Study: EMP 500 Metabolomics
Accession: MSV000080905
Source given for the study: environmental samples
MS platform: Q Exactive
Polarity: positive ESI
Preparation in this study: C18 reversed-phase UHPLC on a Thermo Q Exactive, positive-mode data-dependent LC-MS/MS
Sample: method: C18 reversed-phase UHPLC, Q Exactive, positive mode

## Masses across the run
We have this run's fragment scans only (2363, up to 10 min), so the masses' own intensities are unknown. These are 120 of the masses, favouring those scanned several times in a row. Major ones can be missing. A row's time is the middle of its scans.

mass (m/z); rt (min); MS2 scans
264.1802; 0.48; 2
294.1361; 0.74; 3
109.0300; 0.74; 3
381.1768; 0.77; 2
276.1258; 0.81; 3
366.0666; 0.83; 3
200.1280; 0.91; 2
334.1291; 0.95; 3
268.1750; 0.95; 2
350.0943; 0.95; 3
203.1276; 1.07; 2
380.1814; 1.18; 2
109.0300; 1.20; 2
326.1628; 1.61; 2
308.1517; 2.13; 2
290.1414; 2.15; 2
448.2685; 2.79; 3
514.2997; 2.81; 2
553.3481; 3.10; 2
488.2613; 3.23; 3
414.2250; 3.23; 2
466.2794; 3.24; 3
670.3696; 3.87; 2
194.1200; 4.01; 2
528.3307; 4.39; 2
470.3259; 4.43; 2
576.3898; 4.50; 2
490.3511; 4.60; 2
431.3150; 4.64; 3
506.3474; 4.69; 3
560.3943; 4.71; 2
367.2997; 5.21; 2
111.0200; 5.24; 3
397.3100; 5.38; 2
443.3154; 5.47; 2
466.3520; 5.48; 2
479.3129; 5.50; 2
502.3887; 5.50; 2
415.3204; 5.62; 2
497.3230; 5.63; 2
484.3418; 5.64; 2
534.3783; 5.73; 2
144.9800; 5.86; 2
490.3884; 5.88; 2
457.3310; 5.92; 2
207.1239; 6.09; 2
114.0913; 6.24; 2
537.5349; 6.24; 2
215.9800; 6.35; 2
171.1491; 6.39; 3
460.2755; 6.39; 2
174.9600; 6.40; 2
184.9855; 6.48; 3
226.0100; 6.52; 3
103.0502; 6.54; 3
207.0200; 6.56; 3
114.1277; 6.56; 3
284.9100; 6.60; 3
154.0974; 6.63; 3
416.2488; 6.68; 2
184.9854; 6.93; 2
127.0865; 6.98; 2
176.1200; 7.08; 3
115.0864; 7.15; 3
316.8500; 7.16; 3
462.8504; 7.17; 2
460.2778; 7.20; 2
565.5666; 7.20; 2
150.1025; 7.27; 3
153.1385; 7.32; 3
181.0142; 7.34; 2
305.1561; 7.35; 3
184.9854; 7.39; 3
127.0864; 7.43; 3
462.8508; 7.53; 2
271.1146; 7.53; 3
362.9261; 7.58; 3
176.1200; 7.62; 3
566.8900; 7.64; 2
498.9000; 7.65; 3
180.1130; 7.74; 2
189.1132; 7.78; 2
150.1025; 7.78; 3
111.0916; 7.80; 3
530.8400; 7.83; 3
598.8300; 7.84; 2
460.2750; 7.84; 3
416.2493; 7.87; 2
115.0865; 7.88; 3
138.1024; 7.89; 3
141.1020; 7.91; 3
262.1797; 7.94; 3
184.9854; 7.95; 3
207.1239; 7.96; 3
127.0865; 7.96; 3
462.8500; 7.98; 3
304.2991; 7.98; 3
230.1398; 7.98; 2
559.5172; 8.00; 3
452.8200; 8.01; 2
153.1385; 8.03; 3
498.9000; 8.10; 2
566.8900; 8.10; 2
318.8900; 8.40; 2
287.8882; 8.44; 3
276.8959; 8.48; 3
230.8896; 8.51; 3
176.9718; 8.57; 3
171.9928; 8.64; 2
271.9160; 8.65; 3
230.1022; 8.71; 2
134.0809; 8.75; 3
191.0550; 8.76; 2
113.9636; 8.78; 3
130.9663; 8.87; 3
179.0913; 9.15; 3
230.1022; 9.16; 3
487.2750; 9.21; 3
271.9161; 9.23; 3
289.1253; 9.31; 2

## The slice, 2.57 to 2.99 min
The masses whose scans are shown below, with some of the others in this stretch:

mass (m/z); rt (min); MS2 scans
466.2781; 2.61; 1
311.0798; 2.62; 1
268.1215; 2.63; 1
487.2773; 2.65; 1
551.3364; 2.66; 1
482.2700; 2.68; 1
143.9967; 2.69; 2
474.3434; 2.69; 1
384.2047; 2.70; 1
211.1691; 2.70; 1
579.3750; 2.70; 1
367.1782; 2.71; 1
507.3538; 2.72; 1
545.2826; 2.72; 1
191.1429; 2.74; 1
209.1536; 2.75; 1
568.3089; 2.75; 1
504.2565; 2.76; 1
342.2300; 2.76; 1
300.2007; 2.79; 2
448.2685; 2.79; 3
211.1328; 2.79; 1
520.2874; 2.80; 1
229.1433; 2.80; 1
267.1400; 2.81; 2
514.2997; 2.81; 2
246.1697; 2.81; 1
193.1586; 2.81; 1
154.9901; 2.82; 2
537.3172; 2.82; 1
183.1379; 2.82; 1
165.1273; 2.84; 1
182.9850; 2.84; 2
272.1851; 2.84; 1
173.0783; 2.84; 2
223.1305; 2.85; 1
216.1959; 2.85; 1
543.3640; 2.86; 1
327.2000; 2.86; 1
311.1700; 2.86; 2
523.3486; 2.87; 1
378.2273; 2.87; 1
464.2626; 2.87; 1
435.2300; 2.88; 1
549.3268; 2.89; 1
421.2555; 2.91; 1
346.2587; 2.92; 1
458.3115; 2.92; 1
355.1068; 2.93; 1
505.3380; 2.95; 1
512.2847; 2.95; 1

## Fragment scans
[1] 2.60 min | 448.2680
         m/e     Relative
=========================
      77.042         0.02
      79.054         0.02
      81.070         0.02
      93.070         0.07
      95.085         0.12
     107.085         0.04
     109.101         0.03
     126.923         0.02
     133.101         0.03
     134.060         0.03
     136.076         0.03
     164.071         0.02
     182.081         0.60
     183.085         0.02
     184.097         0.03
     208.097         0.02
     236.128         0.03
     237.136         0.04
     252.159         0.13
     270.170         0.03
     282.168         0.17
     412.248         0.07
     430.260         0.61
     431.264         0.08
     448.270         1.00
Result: Composition C25H38NO6+; not identified further. Confidence 1.00. Likely class: Prenol lipids.
Assigned peaks:
- 93.070: C7H9+
- 95.085: C7H11+
- 107.085: C8H11+
- 109.101: C8H13+
- 133.101: C10H13+
- 134.060: C8H8NO+
- 136.076: C8H10NO+
- 182.081: C9H12NO3+
- 184.097: C9H14NO3+
- 236.128: C13H18NO3+
- 252.159: C14H22NO3+
- 270.170: C14H24NO4+
- 412.248: C25H34NO4+ (loss of 2 H2O)
- 430.260: C25H36NO5+ (loss of H2O)
- 448.270: precursor

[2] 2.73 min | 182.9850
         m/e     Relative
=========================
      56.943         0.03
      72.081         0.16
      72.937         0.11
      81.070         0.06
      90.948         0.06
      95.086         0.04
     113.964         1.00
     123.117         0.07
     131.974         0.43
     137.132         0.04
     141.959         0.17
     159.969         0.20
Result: Likely inorganic or metal-containing ion. Confidence 0.80.

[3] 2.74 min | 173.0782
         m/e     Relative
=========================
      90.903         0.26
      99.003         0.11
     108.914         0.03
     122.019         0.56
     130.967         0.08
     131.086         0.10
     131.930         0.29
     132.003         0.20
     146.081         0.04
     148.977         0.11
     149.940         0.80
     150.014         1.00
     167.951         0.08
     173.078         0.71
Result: Composition C6H14NaO4+; not identified further. This ion alone may not settle the call. Some main peaks are unassigned, so the spectrum may be mixed.

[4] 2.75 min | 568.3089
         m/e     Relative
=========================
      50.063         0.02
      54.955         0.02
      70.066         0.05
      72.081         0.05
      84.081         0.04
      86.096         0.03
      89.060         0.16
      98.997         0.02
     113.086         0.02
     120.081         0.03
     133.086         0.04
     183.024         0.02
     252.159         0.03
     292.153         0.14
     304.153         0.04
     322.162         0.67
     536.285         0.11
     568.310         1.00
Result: By mass alone: 133.086 C6H13O3+, 89.060 C4H9O2+, 84.081 C5H10N+, 72.081 C4H10N+, 70.066 C4H8N+. Possible markers: 89.060 (polyethylene glycol unit). Candidate ion formulas, none certain: C27H47NNaO10+ 0.41; C29H46NO10+ 0.09. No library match.

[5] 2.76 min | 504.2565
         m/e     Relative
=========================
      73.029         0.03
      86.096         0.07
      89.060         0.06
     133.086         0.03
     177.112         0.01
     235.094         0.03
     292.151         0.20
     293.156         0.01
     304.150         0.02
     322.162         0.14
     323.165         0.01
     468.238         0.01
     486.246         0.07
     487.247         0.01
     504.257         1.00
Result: Ion C25H39NNaO8+, likely [M+Na]+ of C25H39NO8; structure open. Confidence 0.86.
Assigned peaks:
- 73.029: C3H5O2+
- 86.096: C5H12N+
- 89.060: C4H9O2+
- 133.086: C6H13O3+
- 235.094: C11H16NaO4+
- 292.151: C14H23NNaO4+
- 322.162: C15H25NNaO5+
- 486.246: C25H37NNaO7+ (loss of H2O)
- 504.257: precursor

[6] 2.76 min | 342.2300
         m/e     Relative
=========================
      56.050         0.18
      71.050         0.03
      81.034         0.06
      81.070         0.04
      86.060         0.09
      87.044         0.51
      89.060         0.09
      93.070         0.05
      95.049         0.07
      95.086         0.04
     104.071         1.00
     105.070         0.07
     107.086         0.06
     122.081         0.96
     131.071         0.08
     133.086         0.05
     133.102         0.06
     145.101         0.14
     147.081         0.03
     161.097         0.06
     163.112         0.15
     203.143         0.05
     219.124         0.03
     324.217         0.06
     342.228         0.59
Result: Ion formula probably C18H32NO5+. Confidence 0.79.
Assigned peaks:
- 56.050: C3H6N+
- 81.034: C5H5O+
- 86.060: C4H8NO+
- 87.044: C4H7O2+
- 93.070: C7H9+
- 95.049: C6H7O+
- 104.071: C4H10NO2+
- 105.070: C8H9+
- 107.086: C8H11+
- 122.081: C4H12NO3+
- 131.071: C6H11O3+
- 133.102: C10H13+
- 145.101: C11H13+
- 161.097: C11H13O+
- 163.112: C11H15O+
- 324.217: C18H30NO4+ (loss of H2O)
- 342.228: precursor

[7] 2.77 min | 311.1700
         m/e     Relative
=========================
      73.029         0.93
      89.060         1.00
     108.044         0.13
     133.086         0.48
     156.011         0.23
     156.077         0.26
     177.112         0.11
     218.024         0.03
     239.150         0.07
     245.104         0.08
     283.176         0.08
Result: Ion C13H27O8+, likely [M+H]+ of C13H26O8; structure open. Confidence 0.95.
Assigned peaks:
- 73.029: C3H5O2+
- 89.060: C4H9O2+
- 133.086: C6H13O3+
- 177.112: C8H17O4+
- 239.150: C10H23O6+ (loss of C3H4O2)
- 283.176: C12H27O7+ (loss of CO)
Chance of each structure for C13H26O8 [M+H]+:
- 0.57 O=COCCOCCOCCOCCOCCOCCO
- 0.03 O=C(O)CCOCCOCCOCCOCCOCCO
- 0.40 none of these

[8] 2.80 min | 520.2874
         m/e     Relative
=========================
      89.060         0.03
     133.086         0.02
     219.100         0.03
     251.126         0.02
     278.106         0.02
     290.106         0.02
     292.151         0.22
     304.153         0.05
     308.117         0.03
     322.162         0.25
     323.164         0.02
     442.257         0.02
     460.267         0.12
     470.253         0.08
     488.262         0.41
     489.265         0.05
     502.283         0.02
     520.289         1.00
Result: Mass differences fit CH4O to 488.262, C2H4O2 to 460.267. By mass alone: 133.086 C6H13O3+, 89.060 C4H9O2+. Candidate ion formulas, none certain: C26H43NNaO8+ 0.12. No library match.

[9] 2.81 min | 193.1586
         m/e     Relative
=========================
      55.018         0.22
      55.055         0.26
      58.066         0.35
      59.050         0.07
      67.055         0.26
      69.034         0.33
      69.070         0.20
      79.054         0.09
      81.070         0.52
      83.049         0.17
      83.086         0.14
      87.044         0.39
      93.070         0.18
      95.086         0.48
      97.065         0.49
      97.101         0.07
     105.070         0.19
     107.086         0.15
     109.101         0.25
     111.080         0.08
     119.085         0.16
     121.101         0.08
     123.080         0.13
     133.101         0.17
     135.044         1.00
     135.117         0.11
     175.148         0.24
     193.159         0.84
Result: Composition C13H21O+; not identified further. Confidence 1.00.
Assigned peaks:
- 55.018: C3H3O+
- 55.055: C4H7+
- 59.050: C3H7O+
- 67.055: C5H7+
- 69.034: C4H5O+
- 69.070: C5H9+
- 79.054: C6H7+
- 81.070: C6H9+
- 83.049: C5H7O+
- 83.086: C6H11+
- 93.070: C7H9+
- 95.086: C7H11+ (loss of C6H10O)
- 97.065: C6H9O+ (loss of C7H12)
- 97.101: C7H13+ (loss of C6H8O)
- 105.070: C8H9+ (loss of C5H12O)
- 107.086: C8H11+ (loss of C5H10O)
- 109.101: C8H13+ (loss of C5H8O)
- 111.080: C7H11O+ (loss of C6H10)
- 119.085: C9H11+ (loss of C4H10O)
- 121.101: C9H13+ (loss of C4H8O)
- 123.080: C8H11O+ (loss of C5H10)
- 133.101: C10H13+ (loss of C3H8O)
- 135.117: C10H15+ (loss of C3H6O)
- 175.148: C13H19+ (loss of H2O)
- 193.159: precursor

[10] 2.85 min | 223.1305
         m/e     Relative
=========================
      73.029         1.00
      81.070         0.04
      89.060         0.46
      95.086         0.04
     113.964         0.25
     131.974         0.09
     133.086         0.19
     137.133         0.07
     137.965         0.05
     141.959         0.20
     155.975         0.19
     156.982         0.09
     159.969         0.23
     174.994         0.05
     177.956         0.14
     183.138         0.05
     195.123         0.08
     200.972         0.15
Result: By mass alone: 137.133 C10H17+, 89.060 C4H9O2+, 73.029 C3H5O2+. Possible markers: 89.060 (polyethylene glycol unit). No confident formula. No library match.

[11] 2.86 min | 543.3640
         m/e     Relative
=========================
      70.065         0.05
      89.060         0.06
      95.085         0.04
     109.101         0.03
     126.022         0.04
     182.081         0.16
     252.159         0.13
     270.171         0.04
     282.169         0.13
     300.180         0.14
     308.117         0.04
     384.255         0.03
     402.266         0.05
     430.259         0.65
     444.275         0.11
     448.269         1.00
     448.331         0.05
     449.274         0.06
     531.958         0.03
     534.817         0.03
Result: Ion formula probably C28H51N2O8+. Confidence 0.51.
Assigned peaks:
- 70.065: C4H8N+
- 95.085: C7H11+
- 182.081: C9H12NO3+
- 252.159: C14H22NO3+
- 282.169: C15H24NO4+
- 300.180: C15H26NO5+
- 430.259: C25H36NO5+
- 444.275: C26H38NO5+
- 448.269: C25H38NO6+

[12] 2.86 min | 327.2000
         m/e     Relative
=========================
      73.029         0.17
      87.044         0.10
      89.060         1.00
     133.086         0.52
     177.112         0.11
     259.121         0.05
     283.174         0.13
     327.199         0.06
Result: Likely heptaethylene glycol, OCCOCCOCCOCCOCCOCCOCCO (C14H30O8, [M+H]+). Confidence 0.74.
Assigned peaks:
- 73.029: C3H5O2+
- 87.044: C4H7O2+
- 89.060: C4H9O2+ (piece *CCOCCO)
- 133.086: C6H13O3+ (piece *CCOCCOCCO)
- 177.112: C8H17O4+ (piece *CCOCCOCCOCCO)
- 283.174: C12H27O7+ (loss of C2H4O)
- 327.199: precursor
Chance of each structure for C14H30O8 [M+H]+:
- 0.74 heptaethylene glycol, OCCOCCOCCOCCOCCOCCOCCO
- 0.26 none of these

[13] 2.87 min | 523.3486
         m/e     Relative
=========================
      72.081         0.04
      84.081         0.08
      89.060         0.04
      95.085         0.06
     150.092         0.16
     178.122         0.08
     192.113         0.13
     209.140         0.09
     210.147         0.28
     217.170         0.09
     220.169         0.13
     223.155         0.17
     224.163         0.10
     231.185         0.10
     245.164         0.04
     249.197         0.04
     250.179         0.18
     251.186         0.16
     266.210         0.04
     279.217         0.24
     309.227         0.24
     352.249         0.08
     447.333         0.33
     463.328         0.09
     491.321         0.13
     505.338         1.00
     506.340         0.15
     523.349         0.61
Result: Ion C27H47N4O6+, likely [M+H]+ of C27H46N4O6; structure open. Confidence 0.78.
Assigned peaks:
- 84.081: C5H10N+
- 95.085: C7H11+
- 150.092: C9H12NO+
- 178.122: C11H16NO+
- 192.113: C10H14N3O+
- 209.140: C10H17N4O+
- 210.147: C10H18N4O+•
- 217.170: C14H21N2+
- 220.169: C14H22NO+
- 231.185: C15H23N2+
- 245.164: C15H21N2O+
- 249.197: C15H25N2O+
- 250.179: C15H24NO2+
- 309.227: C15H33O6+
- 352.249: C20H34NO4+
- 447.333: C25H43N4O3+ (loss of C2H4O3)
- 463.328: C25H43N4O4+ (loss of C2H4O2)
- 491.321: C26H43N4O5+ (loss of CH4O)
- 505.338: C27H45N4O5+ (loss of H2O)
- 523.349: precursor

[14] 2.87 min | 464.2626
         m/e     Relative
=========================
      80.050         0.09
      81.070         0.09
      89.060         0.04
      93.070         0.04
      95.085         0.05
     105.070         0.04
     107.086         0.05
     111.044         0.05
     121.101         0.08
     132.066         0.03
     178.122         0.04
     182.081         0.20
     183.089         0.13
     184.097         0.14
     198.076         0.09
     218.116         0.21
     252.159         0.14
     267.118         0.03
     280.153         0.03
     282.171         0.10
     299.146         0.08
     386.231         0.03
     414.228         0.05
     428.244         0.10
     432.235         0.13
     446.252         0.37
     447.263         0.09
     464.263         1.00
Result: Ion formula probably C23H39NNaO7+. This ion alone may not settle the call. Confidence 0.56.
Assigned peaks:
- 80.050: C5H6N+
- 81.070: C6H9+
- 89.060: C4H9O2+
- 93.070: C7H9+
- 95.085: C7H11+
- 105.070: C8H9+
- 107.086: C8H11+
- 111.044: C6H7O2+
- 121.101: C9H13+
- 132.066: C5H10NO3+
- 178.122: C11H16NO+
- 182.081: C9H12NO3+
- 183.089: C9H13NO3+•
- 184.097: C9H14NO3+
- 198.076: C9H12NO4+
- 218.116: C11H17NNaO2+
- 252.159: C14H22NO3+
- 280.153: C15H22NO4+
- 282.171: C15H24NO4+
- 299.146: C13H24NaO6+
- 432.235: C22H35NNaO6+ (loss of CH4O)
- 446.252: C23H37NNaO6+ (loss of H2O)
- 464.263: precursor

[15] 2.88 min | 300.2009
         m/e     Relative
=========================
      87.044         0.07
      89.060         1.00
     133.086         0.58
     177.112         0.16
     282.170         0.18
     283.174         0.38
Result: C12H26O7, seen as [M+NH4]+; assigned to Hexaethylene glycol, OCCOCCOCCOCCOCCOCCO. Confidence 0.93. Likely class: Organooxygen compounds.
Assigned peaks:
- 87.044: C4H7O2+
- 89.060: C4H9O2+ (piece *CCOCCO)
- 133.086: C6H13O3+ (piece *CCOCCOCCO)
- 283.174: C12H27O7+ (loss of NH3)
Chance of each structure for C12H26O7 [M+NH4]+:
- 0.93 Hexaethylene glycol, OCCOCCOCCOCCOCCOCCO
- 0.07 none of these

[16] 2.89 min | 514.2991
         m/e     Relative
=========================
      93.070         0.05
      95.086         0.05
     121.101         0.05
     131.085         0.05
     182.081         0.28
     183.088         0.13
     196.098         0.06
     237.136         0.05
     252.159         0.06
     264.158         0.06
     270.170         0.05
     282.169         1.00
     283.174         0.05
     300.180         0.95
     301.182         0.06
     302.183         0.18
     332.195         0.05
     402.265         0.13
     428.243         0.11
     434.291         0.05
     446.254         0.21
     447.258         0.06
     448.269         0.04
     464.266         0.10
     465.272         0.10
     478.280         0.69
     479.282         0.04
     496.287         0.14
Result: Ion C26H44NO9+, likely [M+H]+ of C26H43NO9; structure open. Confidence 0.97.
Assigned peaks:
- 93.070: C7H9+
- 95.086: C7H11+
- 121.101: C9H13+
- 131.085: C10H11+
- 182.081: C9H12NO3+
- 183.088: C9H13NO3+•
- 196.098: C10H14NO3+
- 252.159: C14H22NO3+
- 270.170: C14H24NO4+
- 282.169: C15H24NO4+
- 300.180: C15H26NO5+
- 402.265: C24H36NO4+
- 428.243: C25H34NO5+
- 434.291: C25H40NO5+ (loss of CH4O4)
- 446.254: C25H36NO6+
- 448.269: C25H38NO6+
- 464.266: C25H38NO7+
- 465.272: C25H39NO7+•
- 478.280: C26H40NO7+ (loss of 2 H2O)

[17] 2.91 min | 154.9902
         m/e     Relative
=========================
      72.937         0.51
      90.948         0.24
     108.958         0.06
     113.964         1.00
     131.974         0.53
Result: Likely inorganic or metal-containing ion. Confidence 0.80.

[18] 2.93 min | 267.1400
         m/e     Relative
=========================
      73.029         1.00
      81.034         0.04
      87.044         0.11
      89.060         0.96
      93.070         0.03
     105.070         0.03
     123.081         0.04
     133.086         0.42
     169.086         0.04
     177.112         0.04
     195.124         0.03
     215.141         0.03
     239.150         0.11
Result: By mass alone: 89.060 C4H9O2+, 87.044 C4H7O2+, 73.029 C3H5O2+. Possible markers: 89.060 (polyethylene glycol unit). No confident formula. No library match.

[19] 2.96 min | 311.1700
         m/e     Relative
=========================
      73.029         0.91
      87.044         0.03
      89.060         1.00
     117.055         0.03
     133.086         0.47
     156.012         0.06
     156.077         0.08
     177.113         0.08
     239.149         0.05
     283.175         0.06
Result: Ion C13H27O8+, likely [M+H]+ of C13H26O8; structure open. Confidence 0.98.
Assigned peaks:
- 73.029: C3H5O2+
- 89.060: C4H9O2+
- 133.086: C6H13O3+
- 177.113: C8H17O4+
- 239.149: C10H23O6+ (loss of C3H4O2)
- 283.175: C12H27O7+ (loss of CO)
Chance of each structure for C13H26O8 [M+H]+:
- 0.58 O=COCCOCCOCCOCCOCCOCCO
- 0.03 O=C(O)CCOCCOCCOCCOCCOCCO
- 0.39 none of these

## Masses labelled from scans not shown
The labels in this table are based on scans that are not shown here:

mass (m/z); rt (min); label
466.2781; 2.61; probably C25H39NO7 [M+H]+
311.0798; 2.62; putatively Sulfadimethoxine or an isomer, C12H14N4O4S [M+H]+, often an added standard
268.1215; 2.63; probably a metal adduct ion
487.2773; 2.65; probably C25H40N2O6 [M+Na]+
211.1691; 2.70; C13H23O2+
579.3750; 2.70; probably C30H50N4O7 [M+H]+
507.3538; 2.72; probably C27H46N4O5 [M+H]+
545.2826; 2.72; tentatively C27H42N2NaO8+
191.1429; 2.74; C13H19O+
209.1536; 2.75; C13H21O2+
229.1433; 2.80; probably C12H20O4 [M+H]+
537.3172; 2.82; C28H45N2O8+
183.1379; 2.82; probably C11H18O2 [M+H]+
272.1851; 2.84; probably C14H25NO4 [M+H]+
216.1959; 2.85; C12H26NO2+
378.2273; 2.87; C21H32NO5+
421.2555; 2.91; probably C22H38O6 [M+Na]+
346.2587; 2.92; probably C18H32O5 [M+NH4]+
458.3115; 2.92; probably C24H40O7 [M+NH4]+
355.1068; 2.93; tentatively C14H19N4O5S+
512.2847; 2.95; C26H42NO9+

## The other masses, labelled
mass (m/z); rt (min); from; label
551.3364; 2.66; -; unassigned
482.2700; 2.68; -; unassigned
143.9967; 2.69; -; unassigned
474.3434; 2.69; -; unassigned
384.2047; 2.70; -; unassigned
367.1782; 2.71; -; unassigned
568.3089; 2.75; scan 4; unassigned
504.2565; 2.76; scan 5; probably C25H39NO8 [M+Na]+
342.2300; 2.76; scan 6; tentatively C18H32NO5+
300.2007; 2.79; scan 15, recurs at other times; Hexaethylene glycol, C12H26O7 [M+NH4]+, usually a lab contaminant (perhaps background, or a peak's tail)
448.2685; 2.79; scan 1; C25H38NO6+
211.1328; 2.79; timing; probably [M+H-H2O]+ of the molecule that gives 229.1433 (C12H20O4)
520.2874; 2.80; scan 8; unassigned
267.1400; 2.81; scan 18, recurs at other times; unassigned (perhaps background, or a peak's tail)
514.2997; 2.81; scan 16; probably C26H43NO9 [M+H]+
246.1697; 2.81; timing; probably [M+NH4]+ of the molecule that gives 229.1433 (C12H20O4)
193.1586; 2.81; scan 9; C13H21O+
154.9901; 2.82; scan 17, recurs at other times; probably an inorganic or metal-containing ion (perhaps background, or a peak's tail)
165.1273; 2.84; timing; probably [M+H-H2O]+ of the molecule that gives 183.1379 (C11H18O2)
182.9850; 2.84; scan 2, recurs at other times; probably an inorganic or metal-containing ion (perhaps background, or a peak's tail)
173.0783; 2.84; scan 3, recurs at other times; probably C6H14NaO4+ (the spectrum may be mixed) (perhaps background, or a peak's tail)
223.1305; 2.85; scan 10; unassigned
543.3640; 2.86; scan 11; tentatively C28H51N2O8+
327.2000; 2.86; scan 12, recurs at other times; likely heptaethylene glycol, C14H30O8 [M+H]+, usually a lab contaminant (perhaps background, or a peak's tail)
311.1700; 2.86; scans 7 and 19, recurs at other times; probably C13H26O8 [M+H]+ (perhaps background, or a peak's tail)
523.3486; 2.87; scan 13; probably C27H46N4O6 [M+H]+
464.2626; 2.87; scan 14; tentatively C23H39NNaO7+
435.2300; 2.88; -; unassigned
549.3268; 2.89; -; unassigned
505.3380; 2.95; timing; probably [M+H-H2O]+ of the molecule that gives 523.3486 (C27H46N4O6)

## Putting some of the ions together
- At 2.80 min, 3 masses probably come from one molecule, C12H20O4: 229.1433 [M+H]+, 246.1697 [M+NH4]+ and 211.1328 [M+H-H2O]+.
- At 2.82 min, 2 masses probably come from one molecule, C11H18O2: 183.1379 [M+H]+ and 165.1273 [M+H-H2O]+.
- At 2.87 min, 2 masses probably come from one molecule, C27H46N4O6: 523.3486 [M+H]+ and 505.3380 [M+H-H2O]+.